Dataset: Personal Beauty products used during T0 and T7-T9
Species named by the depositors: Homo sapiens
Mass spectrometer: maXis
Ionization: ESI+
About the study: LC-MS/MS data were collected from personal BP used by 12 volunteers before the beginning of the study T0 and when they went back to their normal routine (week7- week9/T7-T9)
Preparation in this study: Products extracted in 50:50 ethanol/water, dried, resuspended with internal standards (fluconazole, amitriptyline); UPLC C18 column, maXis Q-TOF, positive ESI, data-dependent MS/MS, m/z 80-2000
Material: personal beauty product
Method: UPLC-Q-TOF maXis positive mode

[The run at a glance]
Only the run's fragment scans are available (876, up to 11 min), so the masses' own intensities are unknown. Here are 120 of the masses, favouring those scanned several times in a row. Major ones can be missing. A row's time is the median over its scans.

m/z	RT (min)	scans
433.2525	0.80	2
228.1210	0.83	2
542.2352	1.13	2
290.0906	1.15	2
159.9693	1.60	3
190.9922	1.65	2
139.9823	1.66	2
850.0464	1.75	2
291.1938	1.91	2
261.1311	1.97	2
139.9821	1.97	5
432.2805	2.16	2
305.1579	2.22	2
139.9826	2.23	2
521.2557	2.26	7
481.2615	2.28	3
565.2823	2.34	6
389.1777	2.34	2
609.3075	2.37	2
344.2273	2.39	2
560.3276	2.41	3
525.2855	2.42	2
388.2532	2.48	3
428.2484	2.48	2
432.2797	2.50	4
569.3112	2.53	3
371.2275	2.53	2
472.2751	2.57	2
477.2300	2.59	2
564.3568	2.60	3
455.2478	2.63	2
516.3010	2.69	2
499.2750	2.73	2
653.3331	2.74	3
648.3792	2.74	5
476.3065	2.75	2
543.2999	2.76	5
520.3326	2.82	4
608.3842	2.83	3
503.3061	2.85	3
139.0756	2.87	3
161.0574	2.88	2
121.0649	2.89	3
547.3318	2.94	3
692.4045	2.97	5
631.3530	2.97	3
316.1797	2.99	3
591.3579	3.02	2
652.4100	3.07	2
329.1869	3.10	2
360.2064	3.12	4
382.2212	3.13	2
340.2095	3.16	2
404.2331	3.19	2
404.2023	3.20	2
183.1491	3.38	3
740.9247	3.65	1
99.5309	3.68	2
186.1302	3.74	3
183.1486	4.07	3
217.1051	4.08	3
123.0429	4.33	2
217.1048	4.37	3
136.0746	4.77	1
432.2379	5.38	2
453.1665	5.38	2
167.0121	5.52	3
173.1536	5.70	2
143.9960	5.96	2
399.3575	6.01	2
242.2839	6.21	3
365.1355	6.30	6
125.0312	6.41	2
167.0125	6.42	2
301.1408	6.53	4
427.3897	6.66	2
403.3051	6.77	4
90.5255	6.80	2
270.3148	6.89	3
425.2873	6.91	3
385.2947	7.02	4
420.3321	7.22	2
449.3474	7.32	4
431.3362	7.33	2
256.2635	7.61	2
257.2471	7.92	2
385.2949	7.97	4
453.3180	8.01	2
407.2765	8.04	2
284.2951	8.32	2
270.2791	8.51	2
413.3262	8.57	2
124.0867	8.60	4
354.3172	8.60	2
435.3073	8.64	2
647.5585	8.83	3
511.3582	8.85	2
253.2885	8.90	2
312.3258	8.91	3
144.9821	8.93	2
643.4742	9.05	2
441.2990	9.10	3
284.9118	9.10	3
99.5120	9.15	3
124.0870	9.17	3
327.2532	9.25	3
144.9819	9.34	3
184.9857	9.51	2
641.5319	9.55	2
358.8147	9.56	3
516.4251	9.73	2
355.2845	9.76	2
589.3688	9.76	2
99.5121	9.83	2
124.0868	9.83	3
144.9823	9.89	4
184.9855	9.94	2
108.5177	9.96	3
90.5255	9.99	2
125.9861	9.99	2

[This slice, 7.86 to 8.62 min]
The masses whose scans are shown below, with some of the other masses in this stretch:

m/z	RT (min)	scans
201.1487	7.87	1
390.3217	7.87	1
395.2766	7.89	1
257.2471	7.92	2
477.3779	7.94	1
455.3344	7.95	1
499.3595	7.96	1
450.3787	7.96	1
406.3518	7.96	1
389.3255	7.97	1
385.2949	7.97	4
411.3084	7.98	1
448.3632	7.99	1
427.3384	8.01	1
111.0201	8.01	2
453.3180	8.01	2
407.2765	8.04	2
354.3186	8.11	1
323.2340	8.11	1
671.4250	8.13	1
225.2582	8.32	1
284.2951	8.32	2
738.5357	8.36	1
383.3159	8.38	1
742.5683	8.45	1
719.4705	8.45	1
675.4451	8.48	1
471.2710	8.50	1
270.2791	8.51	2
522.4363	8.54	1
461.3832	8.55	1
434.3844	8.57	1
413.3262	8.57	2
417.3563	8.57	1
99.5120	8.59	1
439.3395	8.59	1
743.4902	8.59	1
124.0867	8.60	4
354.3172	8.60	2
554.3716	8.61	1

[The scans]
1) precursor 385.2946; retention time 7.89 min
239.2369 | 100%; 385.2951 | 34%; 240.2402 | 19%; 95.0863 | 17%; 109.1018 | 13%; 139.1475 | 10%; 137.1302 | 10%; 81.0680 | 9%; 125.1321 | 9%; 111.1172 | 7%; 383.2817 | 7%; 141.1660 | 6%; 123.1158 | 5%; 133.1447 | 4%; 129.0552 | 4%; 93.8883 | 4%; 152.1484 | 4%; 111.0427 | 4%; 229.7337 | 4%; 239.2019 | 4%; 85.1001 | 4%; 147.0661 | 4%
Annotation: Tentative composition C22H41O5+. Estimated probability 0.71.
Chance of each structure for C22H42O6 [M+H-H2O]+:
- Span 40, CCCCCCCCCCCCCCCC(=O)OCC(O)C1OCC(O)C1O: 18%
- [1-(2,3-dihydroxypropoxy)-1-oxopropan-2-yl] hexadecanoate, CCCCCCCCCCCCCCCC(=O)OC(C)C(=O)OCC(O)CO: 3%
- none of these: 79%
Peak assignments:
- 385.2951: precursor
- 239.2369: C16H31O+
- 139.1475: C10H19+
- 129.0552: C6H9O3+
- 125.1321: C9H17+
- 123.1158: C9H15+
- 111.1172: C8H15+
- 109.1018: C8H13+
- 95.0863: C7H11+

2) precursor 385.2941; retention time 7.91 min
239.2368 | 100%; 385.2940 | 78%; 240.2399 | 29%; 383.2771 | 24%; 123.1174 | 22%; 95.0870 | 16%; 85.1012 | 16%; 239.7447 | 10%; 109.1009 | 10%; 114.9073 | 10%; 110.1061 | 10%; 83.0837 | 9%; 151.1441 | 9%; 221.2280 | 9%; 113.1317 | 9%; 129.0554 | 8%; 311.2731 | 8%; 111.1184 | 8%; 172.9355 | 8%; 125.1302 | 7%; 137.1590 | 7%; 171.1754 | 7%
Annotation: Tentative composition C22H41O5+. This scan alone may not settle the call. Estimated probability 0.83.
Peak assignments:
- 385.2940: precursor
- 239.2368: C16H31O+
- 221.2280: C16H29+
- 171.1754: C11H23O+
- 129.0554: C6H9O3+
- 123.1174: C9H15+
- 113.1317: C8H17+
- 109.1009: C8H13+
- 85.1012: C6H13+

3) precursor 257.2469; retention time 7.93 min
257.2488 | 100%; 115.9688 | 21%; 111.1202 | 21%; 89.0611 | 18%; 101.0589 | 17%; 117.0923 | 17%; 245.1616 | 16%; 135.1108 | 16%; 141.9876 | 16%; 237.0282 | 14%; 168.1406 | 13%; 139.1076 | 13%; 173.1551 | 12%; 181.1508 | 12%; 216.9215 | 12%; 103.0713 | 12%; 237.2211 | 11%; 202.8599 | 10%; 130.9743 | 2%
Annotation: Composition C16H33O2+; not identified further. This scan alone may not settle the call. Some main peaks are unassigned, so the spectrum may be mixed.

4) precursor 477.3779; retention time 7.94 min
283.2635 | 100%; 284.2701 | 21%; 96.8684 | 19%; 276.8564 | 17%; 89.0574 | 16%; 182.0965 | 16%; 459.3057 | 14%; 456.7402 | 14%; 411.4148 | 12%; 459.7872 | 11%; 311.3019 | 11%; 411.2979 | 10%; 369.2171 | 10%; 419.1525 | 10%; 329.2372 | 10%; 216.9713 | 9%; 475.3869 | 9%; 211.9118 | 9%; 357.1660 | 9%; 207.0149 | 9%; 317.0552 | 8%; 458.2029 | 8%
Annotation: Tentative composition C26H53O7+. This ion alone may not settle the call.

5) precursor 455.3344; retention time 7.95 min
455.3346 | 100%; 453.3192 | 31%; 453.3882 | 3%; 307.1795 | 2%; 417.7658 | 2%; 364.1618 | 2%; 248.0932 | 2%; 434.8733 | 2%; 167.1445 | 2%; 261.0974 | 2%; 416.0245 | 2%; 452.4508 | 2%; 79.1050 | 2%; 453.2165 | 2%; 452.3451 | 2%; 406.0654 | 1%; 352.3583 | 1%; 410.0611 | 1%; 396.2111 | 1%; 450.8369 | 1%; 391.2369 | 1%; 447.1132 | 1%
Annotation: Tentative composition C24H48NaO6+. This ion alone may not settle the call.

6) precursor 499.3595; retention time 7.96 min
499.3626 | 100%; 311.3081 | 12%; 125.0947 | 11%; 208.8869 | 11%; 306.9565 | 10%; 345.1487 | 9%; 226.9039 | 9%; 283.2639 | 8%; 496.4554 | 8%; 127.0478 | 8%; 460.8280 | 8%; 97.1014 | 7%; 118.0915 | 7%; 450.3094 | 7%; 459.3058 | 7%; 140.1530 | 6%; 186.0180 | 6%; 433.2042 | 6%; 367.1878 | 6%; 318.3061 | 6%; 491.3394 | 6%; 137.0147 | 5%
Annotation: Composition C26H52NaO7+; not identified further. This ion alone may not settle the call.

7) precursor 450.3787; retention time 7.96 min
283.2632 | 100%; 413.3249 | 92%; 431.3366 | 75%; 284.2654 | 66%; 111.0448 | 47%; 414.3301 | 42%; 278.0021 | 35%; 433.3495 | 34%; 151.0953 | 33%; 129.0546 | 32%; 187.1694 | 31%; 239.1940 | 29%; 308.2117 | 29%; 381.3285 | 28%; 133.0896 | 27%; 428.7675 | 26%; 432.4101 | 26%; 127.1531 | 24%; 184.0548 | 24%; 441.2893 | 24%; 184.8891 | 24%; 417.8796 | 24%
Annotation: Tentative composition C24H52NO6+. This scan alone may not settle the call. Some main peaks are unassigned, so the spectrum may be mixed.

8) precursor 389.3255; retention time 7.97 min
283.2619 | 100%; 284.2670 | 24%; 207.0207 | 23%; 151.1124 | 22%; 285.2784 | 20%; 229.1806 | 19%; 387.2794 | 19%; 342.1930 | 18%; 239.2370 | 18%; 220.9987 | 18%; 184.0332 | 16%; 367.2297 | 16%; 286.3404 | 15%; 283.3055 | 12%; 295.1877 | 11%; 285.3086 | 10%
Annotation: Tentatively 2-[2-(2-hydroxyethoxy)ethoxy]ethyl hexadecanoate, CCCCCCCCCCCCCCCC(=O)OCCOCCOCCO or a related isomer (C22H44O5, [M+H]+). Estimated probability 0.58.
Peak assignments:
- 285.2784: C18H37O2+
- 283.2619: C18H35O2+
- 239.2370: C16H31O+
- 229.1806: C13H25O3+
- 151.1124: C10H15O+

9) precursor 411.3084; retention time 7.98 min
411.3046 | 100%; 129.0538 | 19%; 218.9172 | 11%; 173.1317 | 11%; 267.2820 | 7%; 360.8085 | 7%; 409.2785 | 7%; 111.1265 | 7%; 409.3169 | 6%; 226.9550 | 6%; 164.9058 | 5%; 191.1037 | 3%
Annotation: Elutes with scan 8, and together they fit one molecule, C22H44O5, as [M+H]+ there and [M+Na]+ here. The ion is then C22H44NaO5+.

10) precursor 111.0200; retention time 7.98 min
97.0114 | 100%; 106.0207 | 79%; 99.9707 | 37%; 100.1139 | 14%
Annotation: Tentative composition C2H8O3P+. This scan alone may not settle the call. Some main peaks are unassigned, so the spectrum may be mixed.

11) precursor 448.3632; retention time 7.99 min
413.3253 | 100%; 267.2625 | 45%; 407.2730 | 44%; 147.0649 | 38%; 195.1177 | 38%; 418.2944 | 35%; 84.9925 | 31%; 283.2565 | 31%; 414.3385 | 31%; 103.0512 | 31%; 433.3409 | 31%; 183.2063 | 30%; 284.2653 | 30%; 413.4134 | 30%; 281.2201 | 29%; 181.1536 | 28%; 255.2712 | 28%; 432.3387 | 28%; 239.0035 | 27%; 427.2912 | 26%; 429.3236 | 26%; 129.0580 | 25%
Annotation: Tentative composition C24H50NO6+. Some main peaks are unassigned, so the spectrum may be mixed.

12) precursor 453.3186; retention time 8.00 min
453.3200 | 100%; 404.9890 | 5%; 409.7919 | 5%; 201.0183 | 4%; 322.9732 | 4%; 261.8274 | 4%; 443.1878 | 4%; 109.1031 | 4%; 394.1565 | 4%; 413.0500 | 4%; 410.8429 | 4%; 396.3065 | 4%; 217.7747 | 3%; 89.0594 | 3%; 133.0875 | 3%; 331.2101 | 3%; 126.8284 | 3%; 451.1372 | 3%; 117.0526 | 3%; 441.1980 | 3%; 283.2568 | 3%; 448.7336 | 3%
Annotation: Tentative composition C24H46NaO6+. This ion alone may not settle the call.

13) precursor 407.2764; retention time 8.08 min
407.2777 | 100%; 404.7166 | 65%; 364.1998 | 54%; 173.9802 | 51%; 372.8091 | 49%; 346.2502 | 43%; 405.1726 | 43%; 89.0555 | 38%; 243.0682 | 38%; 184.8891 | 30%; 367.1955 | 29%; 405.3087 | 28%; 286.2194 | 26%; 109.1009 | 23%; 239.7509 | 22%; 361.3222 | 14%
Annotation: Tentative composition C22H40NaO5+. This ion alone may not settle the call. Some main peaks are unassigned, so the spectrum may be mixed.

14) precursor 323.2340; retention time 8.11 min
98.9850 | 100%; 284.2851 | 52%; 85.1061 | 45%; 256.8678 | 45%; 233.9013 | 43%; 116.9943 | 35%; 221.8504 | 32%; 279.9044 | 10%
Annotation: Tentative composition C16H36O4P+. Some main peaks are unassigned, so the spectrum may be mixed.

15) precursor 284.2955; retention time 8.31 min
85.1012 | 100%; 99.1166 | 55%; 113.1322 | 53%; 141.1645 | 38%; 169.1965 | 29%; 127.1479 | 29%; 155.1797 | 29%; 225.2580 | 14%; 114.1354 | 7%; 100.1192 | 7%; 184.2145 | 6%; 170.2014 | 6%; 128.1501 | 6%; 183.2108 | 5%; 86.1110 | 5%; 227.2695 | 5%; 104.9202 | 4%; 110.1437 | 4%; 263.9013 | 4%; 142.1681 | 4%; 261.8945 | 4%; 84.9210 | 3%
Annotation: Composition C18H38NO+; not identified further. Estimated probability 0.99.
Peak assignments:
- 225.2580: C16H33+ loss of C2H5NO
- 183.2108: C13H27+
- 169.1965: C12H25+
- 155.1797: C11H23+
- 141.1645: C10H21+
- 127.1479: C9H19+
- 113.1322: C8H17+
- 99.1166: C7H15+
- 85.1012: C6H13+

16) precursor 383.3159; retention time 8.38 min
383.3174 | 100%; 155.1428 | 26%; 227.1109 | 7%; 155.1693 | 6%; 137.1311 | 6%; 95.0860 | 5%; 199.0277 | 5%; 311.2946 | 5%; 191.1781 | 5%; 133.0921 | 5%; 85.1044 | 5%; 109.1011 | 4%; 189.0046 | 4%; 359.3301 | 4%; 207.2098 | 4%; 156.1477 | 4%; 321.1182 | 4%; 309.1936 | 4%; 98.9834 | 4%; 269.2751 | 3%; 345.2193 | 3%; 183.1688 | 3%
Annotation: Tentative composition C23H43O4+.

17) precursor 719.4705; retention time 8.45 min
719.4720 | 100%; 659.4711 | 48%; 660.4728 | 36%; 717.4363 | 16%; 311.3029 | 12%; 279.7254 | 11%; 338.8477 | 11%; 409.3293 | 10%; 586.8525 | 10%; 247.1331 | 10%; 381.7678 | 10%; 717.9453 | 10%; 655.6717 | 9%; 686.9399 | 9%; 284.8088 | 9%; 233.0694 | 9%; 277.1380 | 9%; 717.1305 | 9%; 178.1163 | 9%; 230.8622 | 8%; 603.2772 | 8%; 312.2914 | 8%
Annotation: Tentative composition C36H72KO11+. This ion alone may not settle the call.

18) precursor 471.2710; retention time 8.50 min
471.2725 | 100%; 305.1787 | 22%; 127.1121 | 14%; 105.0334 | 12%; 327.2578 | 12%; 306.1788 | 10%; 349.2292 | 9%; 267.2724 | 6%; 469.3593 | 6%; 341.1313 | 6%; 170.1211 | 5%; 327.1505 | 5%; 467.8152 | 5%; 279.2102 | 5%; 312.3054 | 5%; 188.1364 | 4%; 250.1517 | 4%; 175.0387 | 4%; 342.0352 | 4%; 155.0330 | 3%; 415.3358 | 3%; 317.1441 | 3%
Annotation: Tentative composition C26H40NaO6+. This ion alone may not settle the call.

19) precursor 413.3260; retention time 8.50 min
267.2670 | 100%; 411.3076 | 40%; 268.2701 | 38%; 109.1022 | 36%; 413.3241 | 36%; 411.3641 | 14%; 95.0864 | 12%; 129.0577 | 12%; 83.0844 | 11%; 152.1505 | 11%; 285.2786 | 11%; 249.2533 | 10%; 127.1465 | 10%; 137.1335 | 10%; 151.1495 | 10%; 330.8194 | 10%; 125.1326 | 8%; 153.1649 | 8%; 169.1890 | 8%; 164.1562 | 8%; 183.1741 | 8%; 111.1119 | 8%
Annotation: Tentative composition C24H45O5+. Estimated probability 0.58.
Peak assignments:
- 413.3241: precursor
- 285.2786: C18H37O2+
- 267.2670: C18H35O+
- 183.1741: C12H23O+
- 153.1649: C11H21+
- 137.1335: C10H17+
- 125.1326: C9H17+
- 109.1022: C8H13+
- 95.0864: C7H11+
- 83.0844: C6H11+

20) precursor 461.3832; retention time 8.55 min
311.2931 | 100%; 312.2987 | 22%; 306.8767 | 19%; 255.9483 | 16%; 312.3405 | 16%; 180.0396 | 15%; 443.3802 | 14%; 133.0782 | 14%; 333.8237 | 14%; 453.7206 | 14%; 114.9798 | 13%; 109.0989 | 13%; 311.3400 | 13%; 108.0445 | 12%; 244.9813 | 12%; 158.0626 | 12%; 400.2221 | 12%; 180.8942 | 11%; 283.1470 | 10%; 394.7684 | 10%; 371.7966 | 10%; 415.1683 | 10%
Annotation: Tentative composition C26H53O6+. This ion alone may not settle the call. Some main peaks are unassigned, so the spectrum may be mixed.

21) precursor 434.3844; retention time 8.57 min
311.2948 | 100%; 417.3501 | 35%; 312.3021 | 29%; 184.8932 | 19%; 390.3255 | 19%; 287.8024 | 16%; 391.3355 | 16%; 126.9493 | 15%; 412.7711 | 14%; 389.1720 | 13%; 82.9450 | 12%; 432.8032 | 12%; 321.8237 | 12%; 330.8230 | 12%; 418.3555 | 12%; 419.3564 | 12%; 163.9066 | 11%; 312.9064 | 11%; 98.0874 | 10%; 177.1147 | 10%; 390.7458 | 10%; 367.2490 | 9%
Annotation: Tentative composition C24H52NO5+. This ion alone may not settle the call. Some main peaks are unassigned, so the spectrum may be mixed.

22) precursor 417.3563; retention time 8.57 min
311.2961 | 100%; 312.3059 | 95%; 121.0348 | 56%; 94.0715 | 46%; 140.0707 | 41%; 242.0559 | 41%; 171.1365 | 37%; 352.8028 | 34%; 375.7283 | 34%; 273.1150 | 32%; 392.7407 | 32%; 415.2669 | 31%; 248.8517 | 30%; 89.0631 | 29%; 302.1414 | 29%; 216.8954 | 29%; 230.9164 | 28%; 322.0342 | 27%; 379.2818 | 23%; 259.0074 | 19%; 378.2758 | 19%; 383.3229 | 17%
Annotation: Composition C24H49O5+; not identified further. This scan alone may not settle the call. Some main peaks are unassigned, so the spectrum may be mixed.

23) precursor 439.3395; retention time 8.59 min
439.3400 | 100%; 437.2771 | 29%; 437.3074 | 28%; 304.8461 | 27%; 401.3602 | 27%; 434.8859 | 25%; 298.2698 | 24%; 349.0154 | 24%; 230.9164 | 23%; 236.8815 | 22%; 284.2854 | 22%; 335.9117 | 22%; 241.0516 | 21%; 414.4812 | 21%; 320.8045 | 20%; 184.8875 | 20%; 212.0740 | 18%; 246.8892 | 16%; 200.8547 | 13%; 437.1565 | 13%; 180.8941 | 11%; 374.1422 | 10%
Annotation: Composition C24H48NaO5+; not identified further. This ion alone may not settle the call. Some main peaks are unassigned, so the spectrum may be mixed.

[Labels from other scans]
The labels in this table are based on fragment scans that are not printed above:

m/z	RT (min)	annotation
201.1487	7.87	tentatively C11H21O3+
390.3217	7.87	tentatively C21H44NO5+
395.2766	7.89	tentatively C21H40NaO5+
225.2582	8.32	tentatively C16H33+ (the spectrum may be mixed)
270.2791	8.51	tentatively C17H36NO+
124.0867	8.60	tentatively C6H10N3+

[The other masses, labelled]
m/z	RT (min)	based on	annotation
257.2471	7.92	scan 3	probably C16H33O2+ (the spectrum may be mixed)
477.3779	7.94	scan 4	tentatively C26H53O7+
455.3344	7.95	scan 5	tentatively C24H48NaO6+
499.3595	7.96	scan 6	probably C26H52NaO7+
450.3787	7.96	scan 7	tentatively C24H52NO6+ (the spectrum may be mixed)
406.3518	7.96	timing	probably [M+NH4]+ of the molecule that gives 389.3255 (C22H44O5), usually a lab contaminant
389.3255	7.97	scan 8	tentatively 2-[2-(2-hydroxyethoxy)ethoxy]ethyl hexadecanoate or an isomer, C22H44O5 [M+H]+, usually a lab contaminant
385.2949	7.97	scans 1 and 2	tentatively C22H41O5+
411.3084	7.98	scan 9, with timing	probably [M+Na]+ of the molecule that gives 389.3255 (C22H44O5), usually a lab contaminant
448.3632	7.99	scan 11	tentatively C24H50NO6+ (the spectrum may be mixed)
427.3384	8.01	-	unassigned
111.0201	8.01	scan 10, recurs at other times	tentatively C2H8O3P+ (the spectrum may be mixed) (perhaps background, or a peak's tail)
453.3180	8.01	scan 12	tentatively C24H46NaO6+
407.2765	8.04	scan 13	tentatively C22H40NaO5+ (the spectrum may be mixed)
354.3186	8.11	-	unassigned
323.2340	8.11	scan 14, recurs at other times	tentatively C16H36O4P+ (the spectrum may be mixed) (perhaps background, or a peak's tail)
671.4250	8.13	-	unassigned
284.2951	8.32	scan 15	C18H38NO+
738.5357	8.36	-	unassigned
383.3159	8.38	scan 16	tentatively C23H43O4+
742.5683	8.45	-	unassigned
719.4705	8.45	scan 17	tentatively C36H72KO11+
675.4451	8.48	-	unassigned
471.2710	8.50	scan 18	tentatively C26H40NaO6+
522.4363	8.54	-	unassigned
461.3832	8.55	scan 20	tentatively C26H53O6+ (the spectrum may be mixed)
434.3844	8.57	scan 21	tentatively C24H52NO5+ (the spectrum may be mixed)
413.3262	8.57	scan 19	tentatively C24H45O5+
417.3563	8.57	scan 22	probably C24H49O5+ (the spectrum may be mixed)
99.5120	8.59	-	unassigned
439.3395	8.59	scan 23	probably C24H48NaO5+ (the spectrum may be mixed)
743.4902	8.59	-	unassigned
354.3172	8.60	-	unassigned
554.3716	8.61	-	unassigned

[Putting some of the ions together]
- At 7.97 min, 3 masses probably come from one molecule, tentatively 2-[2-(2-hydroxyethoxy)ethoxy]ethyl hexadecanoate or an isomer (C22H44O5), usually a lab contaminant: 389.3255 [M+H]+, 411.3084 [M+Na]+ and 406.3518 [M+NH4]+.